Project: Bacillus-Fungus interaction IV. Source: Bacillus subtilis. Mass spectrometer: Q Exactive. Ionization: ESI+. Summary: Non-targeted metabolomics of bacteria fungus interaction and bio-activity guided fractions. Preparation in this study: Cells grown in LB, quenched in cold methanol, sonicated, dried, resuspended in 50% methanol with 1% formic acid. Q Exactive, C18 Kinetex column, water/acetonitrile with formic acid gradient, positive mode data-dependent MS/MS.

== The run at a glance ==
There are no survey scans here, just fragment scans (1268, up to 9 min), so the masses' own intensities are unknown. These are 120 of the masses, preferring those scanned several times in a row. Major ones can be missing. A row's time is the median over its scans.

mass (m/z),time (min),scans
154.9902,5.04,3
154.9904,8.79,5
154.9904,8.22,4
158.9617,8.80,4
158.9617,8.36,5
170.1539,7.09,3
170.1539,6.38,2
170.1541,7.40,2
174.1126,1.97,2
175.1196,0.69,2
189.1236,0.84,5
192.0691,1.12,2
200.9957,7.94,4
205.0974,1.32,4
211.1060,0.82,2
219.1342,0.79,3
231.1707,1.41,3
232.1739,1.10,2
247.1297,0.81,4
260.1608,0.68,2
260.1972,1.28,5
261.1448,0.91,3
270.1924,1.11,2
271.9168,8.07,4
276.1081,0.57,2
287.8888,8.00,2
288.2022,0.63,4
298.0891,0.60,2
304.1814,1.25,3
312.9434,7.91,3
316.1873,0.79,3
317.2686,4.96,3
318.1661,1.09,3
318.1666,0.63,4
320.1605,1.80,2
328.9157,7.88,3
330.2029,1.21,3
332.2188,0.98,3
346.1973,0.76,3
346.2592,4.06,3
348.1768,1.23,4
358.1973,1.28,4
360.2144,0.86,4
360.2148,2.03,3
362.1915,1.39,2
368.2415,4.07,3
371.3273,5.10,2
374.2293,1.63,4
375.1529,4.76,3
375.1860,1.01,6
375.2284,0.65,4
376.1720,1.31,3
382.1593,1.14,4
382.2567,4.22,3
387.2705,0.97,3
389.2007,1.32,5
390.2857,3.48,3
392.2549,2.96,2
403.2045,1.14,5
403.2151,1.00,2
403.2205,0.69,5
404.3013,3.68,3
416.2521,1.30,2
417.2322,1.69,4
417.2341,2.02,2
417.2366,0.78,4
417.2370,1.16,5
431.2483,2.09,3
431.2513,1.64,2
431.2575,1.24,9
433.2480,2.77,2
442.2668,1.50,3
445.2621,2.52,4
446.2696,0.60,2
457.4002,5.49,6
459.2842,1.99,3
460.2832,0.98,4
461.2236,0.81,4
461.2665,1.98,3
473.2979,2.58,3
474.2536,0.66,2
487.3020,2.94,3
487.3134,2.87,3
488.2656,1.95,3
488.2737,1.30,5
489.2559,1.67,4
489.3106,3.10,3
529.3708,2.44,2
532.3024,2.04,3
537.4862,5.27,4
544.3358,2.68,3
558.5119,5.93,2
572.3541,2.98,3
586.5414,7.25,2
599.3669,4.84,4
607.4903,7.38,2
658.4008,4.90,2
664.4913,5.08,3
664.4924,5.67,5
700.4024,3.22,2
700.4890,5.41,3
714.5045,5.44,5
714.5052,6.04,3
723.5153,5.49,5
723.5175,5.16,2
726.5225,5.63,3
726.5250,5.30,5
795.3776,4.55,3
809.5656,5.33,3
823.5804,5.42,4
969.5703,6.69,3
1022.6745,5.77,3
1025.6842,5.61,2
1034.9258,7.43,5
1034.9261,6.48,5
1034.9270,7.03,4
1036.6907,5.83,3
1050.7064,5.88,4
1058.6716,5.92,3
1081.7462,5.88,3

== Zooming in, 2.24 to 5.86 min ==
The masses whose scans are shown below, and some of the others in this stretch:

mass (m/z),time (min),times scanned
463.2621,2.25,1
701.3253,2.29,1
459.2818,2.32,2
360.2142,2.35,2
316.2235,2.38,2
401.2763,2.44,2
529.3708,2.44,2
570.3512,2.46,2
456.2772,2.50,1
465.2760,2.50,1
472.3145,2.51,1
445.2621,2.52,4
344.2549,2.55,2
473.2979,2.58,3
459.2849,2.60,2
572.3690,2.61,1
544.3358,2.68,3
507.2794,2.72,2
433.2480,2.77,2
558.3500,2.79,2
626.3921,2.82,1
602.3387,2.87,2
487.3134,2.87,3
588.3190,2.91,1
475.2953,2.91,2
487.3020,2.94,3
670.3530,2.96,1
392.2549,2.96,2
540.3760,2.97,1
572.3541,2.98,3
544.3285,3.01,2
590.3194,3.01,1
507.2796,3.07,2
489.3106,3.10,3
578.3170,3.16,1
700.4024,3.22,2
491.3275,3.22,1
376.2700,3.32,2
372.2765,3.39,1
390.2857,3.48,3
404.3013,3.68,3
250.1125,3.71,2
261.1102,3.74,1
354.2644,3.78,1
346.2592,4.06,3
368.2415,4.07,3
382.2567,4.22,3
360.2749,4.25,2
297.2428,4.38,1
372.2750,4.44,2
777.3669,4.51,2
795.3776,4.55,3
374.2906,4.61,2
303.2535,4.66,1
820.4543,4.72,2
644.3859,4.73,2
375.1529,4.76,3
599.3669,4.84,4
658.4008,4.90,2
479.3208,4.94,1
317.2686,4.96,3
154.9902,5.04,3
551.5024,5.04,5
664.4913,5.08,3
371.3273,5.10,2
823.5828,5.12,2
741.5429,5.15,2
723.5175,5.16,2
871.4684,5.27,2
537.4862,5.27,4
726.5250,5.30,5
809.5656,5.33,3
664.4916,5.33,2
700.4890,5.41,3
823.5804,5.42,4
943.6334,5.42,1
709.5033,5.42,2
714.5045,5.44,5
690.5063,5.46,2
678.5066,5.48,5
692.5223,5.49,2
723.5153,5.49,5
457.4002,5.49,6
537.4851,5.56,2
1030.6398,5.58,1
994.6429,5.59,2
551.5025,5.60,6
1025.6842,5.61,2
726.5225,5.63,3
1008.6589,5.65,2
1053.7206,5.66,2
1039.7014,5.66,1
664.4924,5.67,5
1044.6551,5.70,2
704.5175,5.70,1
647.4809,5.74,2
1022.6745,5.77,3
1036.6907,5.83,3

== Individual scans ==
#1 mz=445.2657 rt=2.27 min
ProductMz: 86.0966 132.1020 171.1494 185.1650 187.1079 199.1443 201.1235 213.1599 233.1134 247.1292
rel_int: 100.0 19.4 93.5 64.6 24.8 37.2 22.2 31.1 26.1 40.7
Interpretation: Likely formula C20H36N4O7 ([M+H]+, ion C20H37N4O7+). Confidence 0.97.
Fragment ions: 247.1292 C10H19N2O5+; 233.1134 C9H17N2O5+; 213.1599 C11H21N2O2+; 201.1235 C9H17N2O3+; 199.1443 C10H19N2O2+; 187.1079 C8H15N2O3+; 185.1650 C10H21N2O+; 171.1494 C9H19N2O+; 132.1020 C6H14NO2+; 86.0966 C5H12N+

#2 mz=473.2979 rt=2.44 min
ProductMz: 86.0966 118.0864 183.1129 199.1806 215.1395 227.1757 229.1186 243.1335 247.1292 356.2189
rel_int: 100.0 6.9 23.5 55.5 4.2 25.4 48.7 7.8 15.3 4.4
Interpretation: Likely formula C22H40N4O7 ([M+H]+, ion C22H41N4O7+). Confidence 0.94.
Fragment ions: 356.2189 C17H30N3O5+; 247.1292 C10H19N2O5+; 243.1335 C11H19N2O4+; 229.1186 C10H17N2O4+; 227.1757 C12H23N2O2+; 215.1395 C10H19N2O3+; 199.1806 C11H23N2O+; 183.1129 C9H15N2O2+; 118.0864 C5H12NO2+; 86.0966 C5H12N+

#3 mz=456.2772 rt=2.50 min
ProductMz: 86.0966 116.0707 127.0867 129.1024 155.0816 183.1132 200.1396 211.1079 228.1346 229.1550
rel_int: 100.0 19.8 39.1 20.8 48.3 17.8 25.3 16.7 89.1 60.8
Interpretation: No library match. No formula scored well. Small ions: 155.0816 C7H11N2O2+, 129.1024 C6H13N2O+, 127.0867 C6H11N2O+, 116.0707 C5H10NO2+, 86.0966 C5H12N+. Possible markers: 86.0966 (leucine or isoleucine immonium).

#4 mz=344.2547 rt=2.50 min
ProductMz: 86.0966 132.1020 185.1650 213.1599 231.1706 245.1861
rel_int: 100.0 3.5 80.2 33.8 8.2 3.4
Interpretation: Tentatively Val-Leu-Ile, CCC(C)C(NC(=O)C(CC(C)C)NC(=O)C(N)C(C)C)C(=O)O or a related isomer (C17H33N3O4, [M+H]+). Confidence 0.51. Likely class: Polypeptides.
Fragment ions: 231.1706 C11H23N2O3+; 213.1599 C11H21N2O2+; 185.1650 C10H21N2O+; 86.0966 C5H12N+

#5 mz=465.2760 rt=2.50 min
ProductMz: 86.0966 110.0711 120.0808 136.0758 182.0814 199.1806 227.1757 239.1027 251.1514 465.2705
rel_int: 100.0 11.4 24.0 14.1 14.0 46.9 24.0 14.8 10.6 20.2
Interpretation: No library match. No formula scored well. Small ions: 136.0758 C8H10NO+, 120.0808 C8H10N+, 110.0711 C5H8N3+, 86.0966 C5H12N+. Possible markers: 120.0808 (phenylalanine immonium), 86.0966 (leucine or isoleucine immonium).

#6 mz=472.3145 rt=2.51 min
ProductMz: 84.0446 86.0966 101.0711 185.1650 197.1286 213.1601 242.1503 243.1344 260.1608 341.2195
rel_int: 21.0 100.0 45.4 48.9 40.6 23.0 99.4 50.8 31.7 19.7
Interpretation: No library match. No formula scored well. Small ions: 101.0711 C4H9N2O+, 86.0966 C5H12N+, 84.0446 C4H6NO+. Possible markers: 86.0966 (leucine or isoleucine immonium), 84.0446 (glutamate or glutamine fragment).

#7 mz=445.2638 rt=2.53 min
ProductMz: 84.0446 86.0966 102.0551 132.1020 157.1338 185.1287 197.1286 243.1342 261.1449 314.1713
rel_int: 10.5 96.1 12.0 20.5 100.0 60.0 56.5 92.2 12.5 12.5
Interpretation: Likely formula C20H36N4O7 ([M+H]+, ion C20H37N4O7+). Confidence 0.98. Likely class: Polypeptides.
Fragment ions: 314.1713 C14H24N3O5+; 261.1449 C11H21N2O5+; 243.1342 C11H19N2O4+; 197.1286 C10H17N2O2+; 185.1287 C9H17N2O2+; 157.1338 C8H17N2O+; 132.1020 C6H14NO2+; 102.0551 C4H8NO2+; 86.0966 C5H12N+; 84.0446 C4H6NO+

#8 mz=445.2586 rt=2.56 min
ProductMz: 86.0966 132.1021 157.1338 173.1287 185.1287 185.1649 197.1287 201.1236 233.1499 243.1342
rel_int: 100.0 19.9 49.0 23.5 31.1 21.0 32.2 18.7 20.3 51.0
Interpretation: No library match. No formula scored well. Small ions: 173.1287 C8H17N2O2+, 157.1338 C8H17N2O+, 132.1021 C6H14NO2+, 86.0966 C5H12N+. Possible markers: 86.0966 (leucine or isoleucine immonium).

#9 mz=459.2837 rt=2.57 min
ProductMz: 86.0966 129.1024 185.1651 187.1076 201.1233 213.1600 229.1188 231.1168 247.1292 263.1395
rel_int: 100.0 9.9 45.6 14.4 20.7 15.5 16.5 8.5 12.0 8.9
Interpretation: Likely formula C21H38N4O7 ([M+H]+, ion C21H39N4O7+). Confidence 0.95. Likely class: Polypeptides.
Fragment ions: 247.1292 C10H19N2O5+; 231.1168 C18H15+; 229.1188 C10H17N2O4+; 213.1600 C11H21N2O2+; 201.1233 C9H17N2O3+; 187.1076 C8H15N2O3+; 185.1651 C10H21N2O+; 129.1024 C6H13N2O+; 86.0966 C5H12N+

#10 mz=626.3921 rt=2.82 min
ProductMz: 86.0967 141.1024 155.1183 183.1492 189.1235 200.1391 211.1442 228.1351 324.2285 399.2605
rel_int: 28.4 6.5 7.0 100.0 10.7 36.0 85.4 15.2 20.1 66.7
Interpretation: Tentative composition C34H52N5O6+. Confidence 0.61.
Fragment ions: 399.2605 C19H35N4O5+; 324.2285 C17H30N3O3+; 228.1351 C10H18N3O3+; 211.1442 C11H19N2O2+; 200.1391 C9H18N3O2+; 189.1235 C8H17N2O3+; 183.1492 C10H19N2O+; 155.1183 C8H15N2O+; 141.1024 C7H13N2O+; 86.0967 C5H12N+

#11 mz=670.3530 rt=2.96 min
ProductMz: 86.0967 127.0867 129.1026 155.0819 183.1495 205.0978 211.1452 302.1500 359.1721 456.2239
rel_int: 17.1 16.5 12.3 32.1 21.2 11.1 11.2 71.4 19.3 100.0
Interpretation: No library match. No formula scored well. Small ions: 155.0819 C7H11N2O2+, 129.1026 C6H13N2O+, 127.0867 C6H11N2O+, 86.0967 C5H12N+. Possible markers: 86.0967 (leucine or isoleucine immonium).

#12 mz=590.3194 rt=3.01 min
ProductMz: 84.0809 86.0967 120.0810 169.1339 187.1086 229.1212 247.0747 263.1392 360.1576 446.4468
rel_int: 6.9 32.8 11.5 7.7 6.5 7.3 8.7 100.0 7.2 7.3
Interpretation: Tentative composition C29H44N5O8+. Another ion of the same compound would help confirm this. Confidence 0.58.
Fragment ions: 263.1392 C14H19N2O3+; 247.0747 C17H11O2+; 187.1086 C8H15N2O3+; 169.1339 C9H17N2O+; 120.0810 C8H10N+; 86.0967 C5H12N+; 84.0809 C5H10N+

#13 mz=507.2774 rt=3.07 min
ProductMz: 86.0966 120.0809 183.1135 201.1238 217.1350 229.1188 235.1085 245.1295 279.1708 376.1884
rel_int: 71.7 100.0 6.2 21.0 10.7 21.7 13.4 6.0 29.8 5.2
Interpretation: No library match. No formula scored well. Small ions: 120.0809 C8H10N+, 86.0966 C5H12N+. Possible markers: 120.0809 (phenylalanine immonium), 86.0966 (leucine or isoleucine immonium).

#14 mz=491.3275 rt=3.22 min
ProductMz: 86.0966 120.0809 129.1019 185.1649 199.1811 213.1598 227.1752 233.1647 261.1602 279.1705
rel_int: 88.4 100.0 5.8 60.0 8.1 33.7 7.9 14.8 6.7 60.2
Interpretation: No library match. Formula candidates: C31H43N2O3+ 0.54. If right, neutral C31H42N2O3, [M+H]+. If C31H43N2O3+: fragment formulas: 279.1705 C15H23N2O3+, 261.1602 C15H21N2O2+, 233.1647 C14H21N2O+, 227.1752 C12H23N2O2+, 213.1598 C11H21N2O2+, 199.1811 C11H23N2O+, 185.1649 C10H21N2O+, 129.1019 C6H13N2O+, 120.0809 C8H10N+, 86.0966 C5H12N+.

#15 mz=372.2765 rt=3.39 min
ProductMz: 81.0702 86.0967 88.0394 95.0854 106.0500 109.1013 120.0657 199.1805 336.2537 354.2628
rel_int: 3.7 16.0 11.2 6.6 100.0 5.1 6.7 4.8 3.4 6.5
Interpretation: Likely formula C20H37NO5 ([M+H]+, ion C20H38NO5+). Confidence 0.96. Likely class: Carboxylic acids and derivatives.
Fragment ions: 354.2628 C20H36NO4+ (loss of H2O); 120.0657 C4H10NO3+; 109.1013 C8H13+; 106.0500 C3H8NO3+; 95.0854 C7H11+; 88.0394 C3H6NO2+; 86.0967 C5H12N+

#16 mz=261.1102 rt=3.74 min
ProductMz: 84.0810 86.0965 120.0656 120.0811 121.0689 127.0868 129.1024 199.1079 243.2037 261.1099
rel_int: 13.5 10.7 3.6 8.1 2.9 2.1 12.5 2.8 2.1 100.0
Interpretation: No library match. No formula scored well. Small ions: 129.1024 C6H13N2O+, 127.0868 C6H11N2O+, 120.0811 C8H10N+, 120.0656 C4H10NO3+, 86.0965 C5H12N+, 84.0810 C5H10N+. Possible markers: 120.0811 (phenylalanine immonium), 86.0965 (leucine or isoleucine immonium), 84.0810 (lysine or pipecolate immonium).

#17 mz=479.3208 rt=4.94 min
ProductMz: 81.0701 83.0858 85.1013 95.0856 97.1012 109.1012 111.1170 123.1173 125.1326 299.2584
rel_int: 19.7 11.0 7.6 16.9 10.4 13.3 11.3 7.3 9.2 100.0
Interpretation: Tentatively the lipid MGMG 15:0 (C24H46O9, [M+H]+). Confidence 0.69.
Fragment ions: 299.2584 C18H35O3+; 125.1326 C9H17+; 123.1173 C9H15+; 111.1170 C8H15+; 109.1012 C8H13+; 97.1012 C7H13+; 95.0856 C7H11+; 85.1013 C6H13+; 83.0858 C6H11+; 81.0701 C6H9+

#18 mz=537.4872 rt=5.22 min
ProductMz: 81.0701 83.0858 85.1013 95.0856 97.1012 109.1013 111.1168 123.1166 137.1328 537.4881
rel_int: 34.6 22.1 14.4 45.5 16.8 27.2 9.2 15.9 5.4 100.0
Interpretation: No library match. Formula candidates: C34H65O4+ 0.85. If C34H65O4+: fragments: 137.1328 C10H17+, 123.1166 C9H15+, 111.1168 C8H15+, 109.1013 C8H13+, 97.1012 C7H13+, 95.0856 C7H11+, 85.1013 C6H13+, 83.0858 C6H11+, 81.0701 C6H9+.

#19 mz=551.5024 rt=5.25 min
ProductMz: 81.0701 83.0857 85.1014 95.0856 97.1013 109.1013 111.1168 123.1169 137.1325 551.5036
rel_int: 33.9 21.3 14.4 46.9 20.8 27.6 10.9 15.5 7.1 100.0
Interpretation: Tentative composition C35H67O4+. Confidence 0.70. Likely class: Glycerolipids.
Fragment ions: 551.5036 C35H67O4+ (precursor); 137.1325 C10H17+; 123.1169 C9H15+; 111.1168 C8H15+; 109.1013 C8H13+; 97.1013 C7H13+; 95.0856 C7H11+; 85.1014 C6H13+; 83.0857 C6H11+; 81.0701 C6H9+

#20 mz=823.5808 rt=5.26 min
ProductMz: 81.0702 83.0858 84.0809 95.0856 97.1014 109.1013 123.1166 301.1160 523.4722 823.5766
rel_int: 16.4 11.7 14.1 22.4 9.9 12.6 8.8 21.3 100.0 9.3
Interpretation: Tentatively CCCCCCCCCCCCCCC(=O)OCC(COP(=O)(O)OCC(O)COC(=O)C(N)CCCCN)OC(=O)CCCCCCCCCCCCCC or a related isomer (C42H83N2O11P, [M+H]+). Confidence 0.52. Likely class: Glycerophospholipids.
Fragment ions: 823.5766 C42H84N2O11P+ (precursor); 523.4722 C33H63O4+; 301.1160 C9H22N2O7P+; 123.1166 C9H15+; 109.1013 C8H13+; 97.1014 C7H13+; 95.0856 C7H11+; 84.0809 C5H10N+; 83.0858 C6H11+; 81.0702 C6H9+
Structure candidates for C42H83N2O11P [M+H]+, most likely first: 32% CCCCCCCCCCCCCCC(=O)OCC(COP(=O)(O)OCC(O)COC(=O)C(N)CCCCN)OC(=O)CCCCCCCCCCCCCC; 6% CC(C)CCCCCCCCCCCC(=O)OCC(COP(=O)(O)OCC(O)COC(=O)C(N)CCCCN)OC(=O)CCCCCCCCCCCC(C)C (in silico); 62% not listed

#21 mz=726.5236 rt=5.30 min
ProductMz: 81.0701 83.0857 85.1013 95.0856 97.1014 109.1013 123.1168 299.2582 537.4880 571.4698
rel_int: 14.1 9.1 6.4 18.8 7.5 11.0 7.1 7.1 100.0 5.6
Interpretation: Likely formula C37H73O10P ([M+NH4]+, ion C37H77NO10P+). Confidence 0.76.
Fragment ions: 537.4880 C34H65O4+; 299.2582 C18H35O3+; 123.1168 C9H15+; 109.1013 C8H13+; 97.1014 C7H13+; 95.0856 C7H11+; 85.1013 C6H13+; 83.0857 C6H11+; 81.0701 C6H9+

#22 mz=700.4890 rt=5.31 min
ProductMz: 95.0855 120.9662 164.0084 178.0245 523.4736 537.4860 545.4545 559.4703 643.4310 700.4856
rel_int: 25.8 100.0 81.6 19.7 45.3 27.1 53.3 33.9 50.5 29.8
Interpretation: Ion formula C36H72NNaO8P+; adduct and structure open. Confidence 0.97. Likely class: Glycerophospholipids.
Fragment ions: 700.4856 C36H72NNaO8P+ (precursor); 643.4310 C33H65NaO8P+ (loss of C3H7N); 559.4703 C34H64NaO4+; 523.4736 C33H63O4+; 178.0245 C3H10NNaO4P+; 164.0084 C2H8NNaO4P+; 95.0855 C7H11+

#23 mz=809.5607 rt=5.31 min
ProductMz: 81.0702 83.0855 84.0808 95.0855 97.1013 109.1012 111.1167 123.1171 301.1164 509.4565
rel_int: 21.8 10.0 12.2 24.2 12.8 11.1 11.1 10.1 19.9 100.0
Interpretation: Likely formula C41H81N2O11P ([M+H]+, ion C41H82N2O11P+). Confidence 0.83. Likely class: Glycerophospholipids. A better scan would help confirm this.
Fragment ions: 509.4565 C32H61O4+; 301.1164 C9H22N2O7P+; 123.1171 C9H15+; 111.1167 C8H15+; 109.1012 C8H13+; 97.1013 C7H13+; 95.0855 C7H11+; 84.0808 C5H10N+; 83.0855 C6H11+; 81.0702 C6H9+
Structure candidates for C41H81N2O11P [M+H]+, most likely first: 24% CCCCCCCCCCCCCCC(=O)OCC(COP(=O)(O)OCC(O)COC(=O)C(N)CCCCN)OC(=O)CCCCCCCCCCCCC; 11% CCCCCCCCCCCCCCC(=O)OC(COC(=O)CCCCCCCCCCCCC)COP(=O)(O)OCC(O)COC(=O)C(N)CCCCN (in silico); 65% not listed

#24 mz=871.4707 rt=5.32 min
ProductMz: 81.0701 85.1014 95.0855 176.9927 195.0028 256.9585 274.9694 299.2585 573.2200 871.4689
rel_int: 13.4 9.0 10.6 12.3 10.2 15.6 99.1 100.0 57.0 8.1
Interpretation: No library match. No formula scored well. Small ions: 95.0855 C7H11+, 85.1014 C6H13+, 81.0701 C6H9+.

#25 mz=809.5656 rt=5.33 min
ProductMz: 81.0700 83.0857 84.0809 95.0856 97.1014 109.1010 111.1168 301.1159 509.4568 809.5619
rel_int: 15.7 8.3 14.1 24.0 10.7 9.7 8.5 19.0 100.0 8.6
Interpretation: Likely formula C41H81N2O11P ([M+H]+, ion C41H82N2O11P+). Confidence 0.90. Likely class: Glycerophospholipids.
Fragment ions: 809.5619 C41H82N2O11P+ (precursor); 509.4568 C32H61O4+; 301.1159 C9H22N2O7P+; 111.1168 C8H15+; 109.1010 C8H13+; 97.1014 C7H13+; 95.0856 C7H11+; 84.0809 C5H10N+; 83.0857 C6H11+; 81.0700 C6H9+
Structure candidates for C41H81N2O11P [M+H]+, most likely first: 29% CCCCCCCCCCCCCCC(=O)OCC(COP(=O)(O)OCC(O)COC(=O)C(N)CCCCN)OC(=O)CCCCCCCCCCCCC; 13% CCCCCCCCCCCCCCC(=O)OC(COC(=O)CCCCCCCCCCCCC)COP(=O)(O)OCC(O)COC(=O)C(N)CCCCN (in silico); 58% not listed

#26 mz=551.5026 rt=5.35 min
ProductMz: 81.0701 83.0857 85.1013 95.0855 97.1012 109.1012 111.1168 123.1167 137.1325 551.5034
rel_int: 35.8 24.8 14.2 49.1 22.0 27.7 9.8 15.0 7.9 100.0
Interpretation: Tentative composition C35H67O4+. Confidence 0.70.
Fragment ions: 551.5034 C35H67O4+ (precursor); 137.1325 C10H17+; 123.1167 C9H15+; 111.1168 C8H15+; 109.1012 C8H13+; 97.1012 C7H13+; 95.0855 C7H11+; 85.1013 C6H13+; 83.0857 C6H11+; 81.0701 C6H9+

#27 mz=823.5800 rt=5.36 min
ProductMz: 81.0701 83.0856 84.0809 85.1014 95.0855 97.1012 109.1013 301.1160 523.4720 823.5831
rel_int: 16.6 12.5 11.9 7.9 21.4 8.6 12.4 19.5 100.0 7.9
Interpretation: Tentatively CCCCCCCCCCCCCCC(=O)OCC(COP(=O)(O)OCC(O)COC(=O)C(N)CCCCN)OC(=O)CCCCCCCCCCCCCC or a related isomer (C42H83N2O11P, [M+H]+). Confidence 0.52. Likely class: Glycerophospholipids.
Fragment ions: 823.5831 C42H84N2O11P+ (precursor); 523.4720 C33H63O4+; 301.1160 C9H22N2O7P+; 109.1013 C8H13+; 97.1012 C7H13+; 95.0855 C7H11+; 85.1014 C6H13+; 84.0809 C5H10N+; 83.0856 C6H11+; 81.0701 C6H9+
Structure candidates for C42H83N2O11P [M+H]+, most likely first: 32% CCCCCCCCCCCCCCC(=O)OCC(COP(=O)(O)OCC(O)COC(=O)C(N)CCCCN)OC(=O)CCCCCCCCCCCCCC; 6% CC(C)CCCCCCCCCCCC(=O)OCC(COP(=O)(O)OCC(O)COC(=O)C(N)CCCCN)OC(=O)CCCCCCCCCCCC(C)C (in silico); 62% not listed

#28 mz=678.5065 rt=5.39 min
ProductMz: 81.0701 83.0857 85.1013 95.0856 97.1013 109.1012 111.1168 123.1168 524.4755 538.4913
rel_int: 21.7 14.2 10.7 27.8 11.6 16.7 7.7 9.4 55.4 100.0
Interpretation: Ion formula C36H73NO8P+; adduct and structure open.

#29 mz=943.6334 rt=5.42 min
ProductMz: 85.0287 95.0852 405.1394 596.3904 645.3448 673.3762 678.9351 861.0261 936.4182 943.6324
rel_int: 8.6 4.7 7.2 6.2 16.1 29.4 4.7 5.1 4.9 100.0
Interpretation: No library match. No formula scored well. Small ions: 95.0852 C7H11+, 85.0287 C4H5O2+.

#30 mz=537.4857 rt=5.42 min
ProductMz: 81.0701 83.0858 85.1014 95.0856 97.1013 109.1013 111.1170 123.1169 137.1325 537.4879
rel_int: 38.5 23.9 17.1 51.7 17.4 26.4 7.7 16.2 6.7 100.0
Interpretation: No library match. Formula candidates: C34H65O4+ 0.24. Small ions: 137.1325 C10H17+, 123.1169 C9H15+, 111.1170 C8H15+, 109.1013 C8H13+, 97.1013 C7H13+, 95.0856 C7H11+, 85.1014 C6H13+, 83.0858 C6H11+, 81.0701 C6H9+.

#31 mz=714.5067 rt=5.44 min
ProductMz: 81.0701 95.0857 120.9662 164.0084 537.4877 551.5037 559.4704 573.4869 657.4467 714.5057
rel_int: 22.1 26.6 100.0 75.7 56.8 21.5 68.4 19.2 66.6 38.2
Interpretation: Ion formula C37H74NNaO8P+; adduct and structure open. Confidence 0.97. Likely class: Glycerophospholipids.
Fragment ions: 714.5057 C37H74NNaO8P+ (precursor); 657.4467 C34H67NaO8P+ (loss of C3H7N); 573.4869 C35H66NaO4+; 164.0084 C2H8NNaO4P+; 95.0857 C7H11+; 81.0701 C6H9+

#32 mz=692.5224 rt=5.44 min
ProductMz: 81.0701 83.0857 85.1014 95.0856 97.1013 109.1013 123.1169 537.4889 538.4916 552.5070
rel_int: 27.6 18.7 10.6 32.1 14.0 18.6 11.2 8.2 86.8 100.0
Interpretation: Ion formula C37H75NO8P+; adduct and structure open.

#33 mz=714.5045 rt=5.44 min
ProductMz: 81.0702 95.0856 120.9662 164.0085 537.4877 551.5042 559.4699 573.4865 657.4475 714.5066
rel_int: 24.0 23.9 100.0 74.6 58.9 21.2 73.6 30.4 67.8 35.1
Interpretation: Ion formula C37H74NNaO8P+; adduct and structure open. Confidence 0.97. Likely class: Glycerophospholipids.
Fragment ions: 714.5066 C37H74NNaO8P+ (precursor); 657.4475 C34H67NaO8P+ (loss of C3H7N); 573.4865 C35H66NaO4+; 164.0085 C2H8NNaO4P+; 95.0856 C7H11+; 81.0702 C6H9+

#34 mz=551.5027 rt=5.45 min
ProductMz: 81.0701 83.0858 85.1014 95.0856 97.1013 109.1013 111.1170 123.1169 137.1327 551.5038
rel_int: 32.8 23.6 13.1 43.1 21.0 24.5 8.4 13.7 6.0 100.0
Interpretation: Tentative composition C35H67O4+. Confidence 0.70. Likely class: Glycerolipids.
Fragment ions: 551.5038 C35H67O4+ (precursor); 137.1327 C10H17+; 123.1169 C9H15+; 111.1170 C8H15+; 109.1013 C8H13+; 97.1013 C7H13+; 95.0856 C7H11+; 85.1014 C6H13+; 83.0858 C6H11+; 81.0701 C6H9+

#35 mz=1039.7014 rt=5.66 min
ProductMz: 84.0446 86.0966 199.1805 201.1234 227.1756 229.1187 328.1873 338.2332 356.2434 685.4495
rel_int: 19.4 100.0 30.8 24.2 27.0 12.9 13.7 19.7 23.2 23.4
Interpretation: Surfactin B, CC(C)CCCCCCCCC1CC(=O)NC(CCC(=O)O)C(=O)NC(CC(C)C)C(=O)NC(CC(C)C)C(=O)NC(C(C)C)C(=O)NC(CC(=O)O)C(=O)NC(CC(C)C)C(=O)NC(CC(C)C)C(=O)O1 or a close isomer (C52H91N7O13, [M+NH4]+). Confidence 0.98. Likely class: Peptidomimetics.
Fragment ions: 227.1756 C12H23N2O2+; 201.1234 C9H17N2O3+; 199.1805 C11H23N2O+; 86.0966 C5H12N+; 84.0446 C4H6NO+
Structure candidates for C52H91N7O13 [M+NH4]+, most likely first: 17% Surfactin B, CC(C)CCCCCCCCC1CC(=O)NC(CCC(=O)O)C(=O)NC(CC(C)C)C(=O)NC(CC(C)C)C(=O)NC(C(C)C)C(=O)NC(CC(=O)O)C(=O)NC(CC(C)C)C(=O)NC(CC(C)C)C(=O)O1; 9% Surfactin, CCCCCCCCCCCC1CC(=O)NC(CCC(=O)O)C(=O)NC(CC(C)C)C(=O)NC(CC(C)C)C(=O)NC(C(C)C)C(=O)NC(CC(=O)O)C(=O)NC(CC(C)C)C(=O)NC(CC(C)C)C(=O)O1; 6% CCC(C)C1NC(=O)C(CC(C)C)NC(=O)C(CC(=O)O)NC(=O)C(C(C)C)NC(=O)C(CC(C)C)NC(=O)C(CC(C)C)NC(=O)C(CCC(=O)O)NC(=O)CC(CCCCCCCCC(C)C)OC1=O; 4% CCC(C)CCCCCCCC1CC(=O)NC(CCC(=O)O)C(=O)NC(CC(C)C)C(=O)NC(CC(C)C)C(=O)NC(C(C)C)C(=O)NC(CC(=O)O)C(=O)NC(CC(C)C)C(=O)NC(CC(C)C)C(=O)O1; 64% not listed

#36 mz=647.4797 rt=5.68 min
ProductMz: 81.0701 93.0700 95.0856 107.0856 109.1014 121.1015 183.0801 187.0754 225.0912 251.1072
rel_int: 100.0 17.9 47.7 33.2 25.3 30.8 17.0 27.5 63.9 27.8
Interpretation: Tentative composition C46H63O2+. Confidence 0.58.
Fragment ions: 251.1072 C17H15O2+; 225.0912 C15H13O2+; 187.0754 C12H11O2+; 183.0801 C13H11O+; 121.1015 C9H13+; 109.1014 C8H13+; 107.0856 C8H11+; 95.0856 C7H11+; 93.0700 C7H9+; 81.0701 C6H9+

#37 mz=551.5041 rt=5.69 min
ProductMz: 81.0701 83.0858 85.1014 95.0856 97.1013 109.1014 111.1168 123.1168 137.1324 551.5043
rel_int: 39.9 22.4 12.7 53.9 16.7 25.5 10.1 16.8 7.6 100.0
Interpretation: Tentative composition C35H67O4+. Confidence 0.70. Likely class: Glycerolipids.
Fragment ions: 551.5043 C35H67O4+ (precursor); 137.1324 C10H17+; 123.1168 C9H15+; 111.1168 C8H15+; 109.1014 C8H13+; 97.1013 C7H13+; 95.0856 C7H11+; 85.1014 C6H13+; 83.0858 C6H11+; 81.0701 C6H9+

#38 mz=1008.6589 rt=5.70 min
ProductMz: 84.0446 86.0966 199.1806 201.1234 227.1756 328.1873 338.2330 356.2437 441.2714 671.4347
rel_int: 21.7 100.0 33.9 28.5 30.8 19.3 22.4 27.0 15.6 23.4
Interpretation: Likely formula C51H89N7O13 ([M+H]+, ion C51H90N7O13+). Confidence 0.99. Likely class: Peptidomimetics.
Fragment ions: 227.1756 C12H23N2O2+; 201.1234 C9H17N2O3+; 199.1806 C11H23N2O+; 86.0966 C5H12N+; 84.0446 C4H6NO+
Structure candidates for C51H89N7O13 [M+H]+, most likely first: 27% CC(C)CCCCCCCCC1CC(=O)NC(CCC(=O)O)C(=O)NC(CC(C)C)C(=O)NC(CC(C)C)C(=O)NC(C(C)C)C(=O)NC(CC(=O)O)C(=O)NC(CC(C)C)C(=O)NC(C(C)C)C(=O)O1; 5% CCCCCCCCCCCC1CC(=O)NC(CCC(=O)O)C(=O)NC(CC(C)C)C(=O)NC(CC(C)C)C(=O)NC(C(C)C)C(=O)NC(CC(=O)O)C(=O)NC(CC(C)C)C(=O)NC(C(C)C)C(=O)O1 (in silico); 4% CCC(C)CCCCCCCC1CC(=O)NC(CCC(=O)O)C(=O)NC(CC(C)C)C(=O)NC(CC(C)C)C(=O)NC(C(C)C)C(=O)NC(CC(=O)O)C(=O)NC(CC(C)C)C(=O)NC(C(C)C)C(=O)O1; 64% not listed

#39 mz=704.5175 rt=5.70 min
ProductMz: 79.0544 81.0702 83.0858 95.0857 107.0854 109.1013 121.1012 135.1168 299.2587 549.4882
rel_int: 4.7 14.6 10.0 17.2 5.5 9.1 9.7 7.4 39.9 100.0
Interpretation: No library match. No formula scored well. Small ions: 135.1168 C10H15+, 121.1012 C9H13+, 109.1013 C8H13+, 107.0854 C8H11+, 95.0857 C7H11+, 83.0858 C6H11+, 81.0702 C6H9+.

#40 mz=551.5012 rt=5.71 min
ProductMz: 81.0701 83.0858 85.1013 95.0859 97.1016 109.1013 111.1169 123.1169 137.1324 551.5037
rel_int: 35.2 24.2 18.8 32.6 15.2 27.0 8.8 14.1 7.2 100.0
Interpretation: Tentative composition C35H67O4+. Confidence 0.70.
Fragment ions: 551.5037 C35H67O4+ (precursor); 137.1324 C10H17+; 123.1169 C9H15+; 111.1169 C8H15+; 109.1013 C8H13+; 97.1016 C7H13+; 95.0859 C7H11+; 85.1013 C6H13+; 83.0858 C6H11+; 81.0701 C6H9+

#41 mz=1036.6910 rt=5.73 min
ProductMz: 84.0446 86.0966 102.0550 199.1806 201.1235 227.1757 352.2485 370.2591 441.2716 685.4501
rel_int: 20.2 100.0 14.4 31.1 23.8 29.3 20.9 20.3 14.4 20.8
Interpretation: Likely formula C53H93N7O13 ([M+H]+, ion C53H94N7O13+). Confidence 1.00. Likely class: Peptidomimetics.
Fragment ions: 227.1757 C12H23N2O2+; 201.1235 C9H17N2O3+; 199.1806 C11H23N2O+; 102.0550 C4H8NO2+; 86.0966 C5H12N+; 84.0446 C4H6NO+

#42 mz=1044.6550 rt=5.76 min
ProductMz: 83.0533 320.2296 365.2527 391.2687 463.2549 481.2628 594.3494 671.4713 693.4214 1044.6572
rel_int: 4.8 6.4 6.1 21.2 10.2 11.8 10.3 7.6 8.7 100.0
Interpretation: Elutes with scan 35, and the two masses fit one molecule, C52H91N7O13, as [M+NH4]+ there and [M+Na]+ here. The ion is then C52H91N7NaO13+.
Structure candidates for C52H91N7O13 [M+Na]+, most likely first: 7% CCC(C)CCCCCCCC1CC(=O)NC(CCC(=O)O)C(=O)NC(CC(C)C)C(=O)NC(CC(C)C)C(=O)NC(C(C)C)C(=O)NC(CC(=O)O)C(=O)NC(CC(C)C)C(=O)NC(CC(C)C)C(=O)O1; 5% CCC(C)C1NC(=O)C(CC(C)C)NC(=O)C(CC(=O)O)NC(=O)C(C(C)C)NC(=O)C(CC(C)C)NC(=O)C(CC(C)C)NC(=O)C(CCC(=O)O)NC(=O)CC(CCCCCCCCC(C)C)OC1=O; 4% Surfactin B, CC(C)CCCCCCCCC1CC(=O)NC(CCC(=O)O)C(=O)NC(CC(C)C)C(=O)NC(CC(C)C)C(=O)NC(C(C)C)C(=O)NC(CC(=O)O)C(=O)NC(CC(C)C)C(=O)NC(CC(C)C)C(=O)O1; 3% CC(C)CCCCCCCCCC1CC(=O)NC(CC(=O)O)C(=O)NC(CC(C)C)C(=O)NC(CC(C)C)C(=O)NC(C(C)C)C(=O)NC(C(C)C)C(=O)NC(CCC(=O)O)C(=O)NC(CC(C)C)C(=O)O1; 81% not listed

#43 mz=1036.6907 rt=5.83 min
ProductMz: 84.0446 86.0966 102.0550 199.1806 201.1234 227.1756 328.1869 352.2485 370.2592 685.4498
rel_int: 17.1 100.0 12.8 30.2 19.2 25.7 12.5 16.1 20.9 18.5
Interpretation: Likely formula C53H93N7O13 ([M+H]+, ion C53H94N7O13+). Confidence 1.00. Likely class: Peptidomimetics.
Fragment ions: 227.1756 C12H23N2O2+; 201.1234 C9H17N2O3+; 199.1806 C11H23N2O+; 102.0550 C4H8NO2+; 86.0966 C5H12N+; 84.0446 C4H6NO+

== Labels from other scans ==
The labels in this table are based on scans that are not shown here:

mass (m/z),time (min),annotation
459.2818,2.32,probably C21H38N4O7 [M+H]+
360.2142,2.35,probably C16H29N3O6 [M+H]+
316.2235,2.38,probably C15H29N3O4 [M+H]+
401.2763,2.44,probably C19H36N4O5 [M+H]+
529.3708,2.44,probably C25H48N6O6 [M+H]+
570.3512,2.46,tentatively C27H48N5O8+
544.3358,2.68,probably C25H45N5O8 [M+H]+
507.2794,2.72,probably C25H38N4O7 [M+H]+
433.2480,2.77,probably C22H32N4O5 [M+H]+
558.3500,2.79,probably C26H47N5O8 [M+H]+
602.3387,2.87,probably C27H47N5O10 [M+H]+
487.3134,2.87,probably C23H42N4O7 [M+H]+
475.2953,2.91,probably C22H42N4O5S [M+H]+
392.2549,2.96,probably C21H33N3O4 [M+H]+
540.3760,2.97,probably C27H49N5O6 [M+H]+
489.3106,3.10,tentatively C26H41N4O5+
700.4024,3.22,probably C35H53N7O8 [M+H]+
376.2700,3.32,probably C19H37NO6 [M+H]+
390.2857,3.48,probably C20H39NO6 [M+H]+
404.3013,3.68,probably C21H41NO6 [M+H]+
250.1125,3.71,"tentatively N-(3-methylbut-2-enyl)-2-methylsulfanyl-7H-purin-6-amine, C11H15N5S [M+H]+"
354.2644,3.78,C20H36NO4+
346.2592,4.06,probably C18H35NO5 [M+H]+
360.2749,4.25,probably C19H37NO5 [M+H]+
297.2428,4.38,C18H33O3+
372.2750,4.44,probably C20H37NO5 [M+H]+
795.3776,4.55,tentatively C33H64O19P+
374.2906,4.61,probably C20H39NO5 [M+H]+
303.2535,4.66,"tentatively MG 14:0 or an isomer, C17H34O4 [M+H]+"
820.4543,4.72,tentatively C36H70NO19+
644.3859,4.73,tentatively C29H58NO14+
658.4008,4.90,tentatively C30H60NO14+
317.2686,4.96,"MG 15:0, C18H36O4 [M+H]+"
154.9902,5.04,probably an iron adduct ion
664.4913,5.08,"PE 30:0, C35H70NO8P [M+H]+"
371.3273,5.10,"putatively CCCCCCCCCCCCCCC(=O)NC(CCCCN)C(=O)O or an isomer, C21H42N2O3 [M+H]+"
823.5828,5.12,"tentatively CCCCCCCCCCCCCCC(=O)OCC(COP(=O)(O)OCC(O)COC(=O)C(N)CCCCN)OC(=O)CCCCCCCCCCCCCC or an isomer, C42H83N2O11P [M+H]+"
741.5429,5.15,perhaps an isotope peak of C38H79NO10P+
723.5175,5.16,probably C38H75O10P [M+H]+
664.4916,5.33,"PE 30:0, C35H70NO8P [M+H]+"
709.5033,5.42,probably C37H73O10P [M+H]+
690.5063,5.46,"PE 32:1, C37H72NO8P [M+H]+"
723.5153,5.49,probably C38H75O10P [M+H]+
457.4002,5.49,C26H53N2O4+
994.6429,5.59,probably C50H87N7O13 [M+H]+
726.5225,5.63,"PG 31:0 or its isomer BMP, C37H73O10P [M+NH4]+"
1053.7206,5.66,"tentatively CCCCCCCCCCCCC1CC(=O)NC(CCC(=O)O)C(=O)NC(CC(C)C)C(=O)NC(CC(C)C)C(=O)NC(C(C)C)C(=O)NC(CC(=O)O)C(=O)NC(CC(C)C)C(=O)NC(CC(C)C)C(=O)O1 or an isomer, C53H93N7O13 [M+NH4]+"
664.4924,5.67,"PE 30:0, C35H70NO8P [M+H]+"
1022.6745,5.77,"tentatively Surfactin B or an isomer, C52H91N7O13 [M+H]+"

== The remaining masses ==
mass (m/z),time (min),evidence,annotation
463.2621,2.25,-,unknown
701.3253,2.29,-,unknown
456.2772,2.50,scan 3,unknown
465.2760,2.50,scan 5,unknown
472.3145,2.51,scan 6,unknown
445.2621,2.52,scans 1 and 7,probably C20H36N4O7 [M+H]+
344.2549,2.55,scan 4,"tentatively Val-Leu-Ile or an isomer, C17H33N3O4 [M+H]+"
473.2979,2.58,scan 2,probably C22H40N4O7 [M+H]+
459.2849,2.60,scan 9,probably C21H38N4O7 [M+H]+
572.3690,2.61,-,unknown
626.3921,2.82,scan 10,tentatively C34H52N5O6+
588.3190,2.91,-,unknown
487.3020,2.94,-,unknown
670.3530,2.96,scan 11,unknown
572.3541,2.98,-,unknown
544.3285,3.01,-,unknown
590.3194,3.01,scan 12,tentatively C29H44N5O8+
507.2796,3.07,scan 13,unknown
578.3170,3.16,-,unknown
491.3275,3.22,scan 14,unknown
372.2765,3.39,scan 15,probably C20H37NO5 [M+H]+
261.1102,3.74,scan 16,unknown
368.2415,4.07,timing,probably [M+Na]+ of the molecule that gives 346.2592 (C18H35NO5)
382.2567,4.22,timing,probably [M+Na]+ of the molecule that gives 360.2749 (C19H37NO5)
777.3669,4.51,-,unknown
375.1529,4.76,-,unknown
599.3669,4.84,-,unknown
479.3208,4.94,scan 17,"tentatively MGMG 15:0, C24H46O9 [M+H]+"
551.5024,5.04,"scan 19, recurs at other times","tentatively C35H67O4+ (perhaps background, or a peak's tail)"
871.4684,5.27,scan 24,unknown
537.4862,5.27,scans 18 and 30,unknown
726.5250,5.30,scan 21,probably C37H73O10P [M+NH4]+
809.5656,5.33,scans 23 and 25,probably C41H81N2O11P [M+H]+
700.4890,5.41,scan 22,C36H72NNaO8P+
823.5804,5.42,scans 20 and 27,"tentatively CCCCCCCCCCCCCCC(=O)OCC(COP(=O)(O)OCC(O)COC(=O)C(N)CCCCN)OC(=O)CCCCCCCCCCCCCC or an isomer, C42H83N2O11P [M+H]+"
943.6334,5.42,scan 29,unknown
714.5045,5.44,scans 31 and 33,C37H74NNaO8P+
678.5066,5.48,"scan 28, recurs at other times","probably C36H73NO8P+ (perhaps background, or a peak's tail)"
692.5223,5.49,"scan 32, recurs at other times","probably C37H75NO8P+ (perhaps background, or a peak's tail)"
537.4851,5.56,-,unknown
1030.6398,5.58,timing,probably [M+Na]+ of the molecule that gives 1008.6589 (C51H89N7O13)
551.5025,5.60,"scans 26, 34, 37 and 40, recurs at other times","tentatively C35H67O4+ (perhaps background, or a peak's tail)"
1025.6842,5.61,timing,probably [M+NH4]+ of the molecule that gives 1008.6589 (C51H89N7O13)
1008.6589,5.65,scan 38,probably C51H89N7O13 [M+H]+
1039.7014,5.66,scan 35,"Surfactin B or an isomer, C52H91N7O13 [M+NH4]+"
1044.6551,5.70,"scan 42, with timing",probably [M+Na]+ of the molecule that gives 1039.7014 (Surfactin B or an isomer)
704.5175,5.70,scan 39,unknown
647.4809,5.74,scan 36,tentatively C46H63O2+
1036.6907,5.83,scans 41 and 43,probably C53H93N7O13 [M+H]+

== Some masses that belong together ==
- At 4.06 min, 2 masses probably come from one molecule, C18H35NO5: 346.2592 [M+H]+ and 368.2415 [M+Na]+.
- At 4.25 min, 2 masses probably come from one molecule, C19H37NO5: 360.2749 [M+H]+ and 382.2567 [M+Na]+.
- At 5.65 min, 3 masses probably come from one molecule, C51H89N7O13: 1008.6589 [M+H]+, 1030.6398 [M+Na]+ and 1025.6842 [M+NH4]+.
- At 5.66 min, 2 masses probably come from one molecule, Surfactin B or an isomer (C52H91N7O13): 1039.7014 [M+NH4]+ and 1044.6551 [M+Na]+.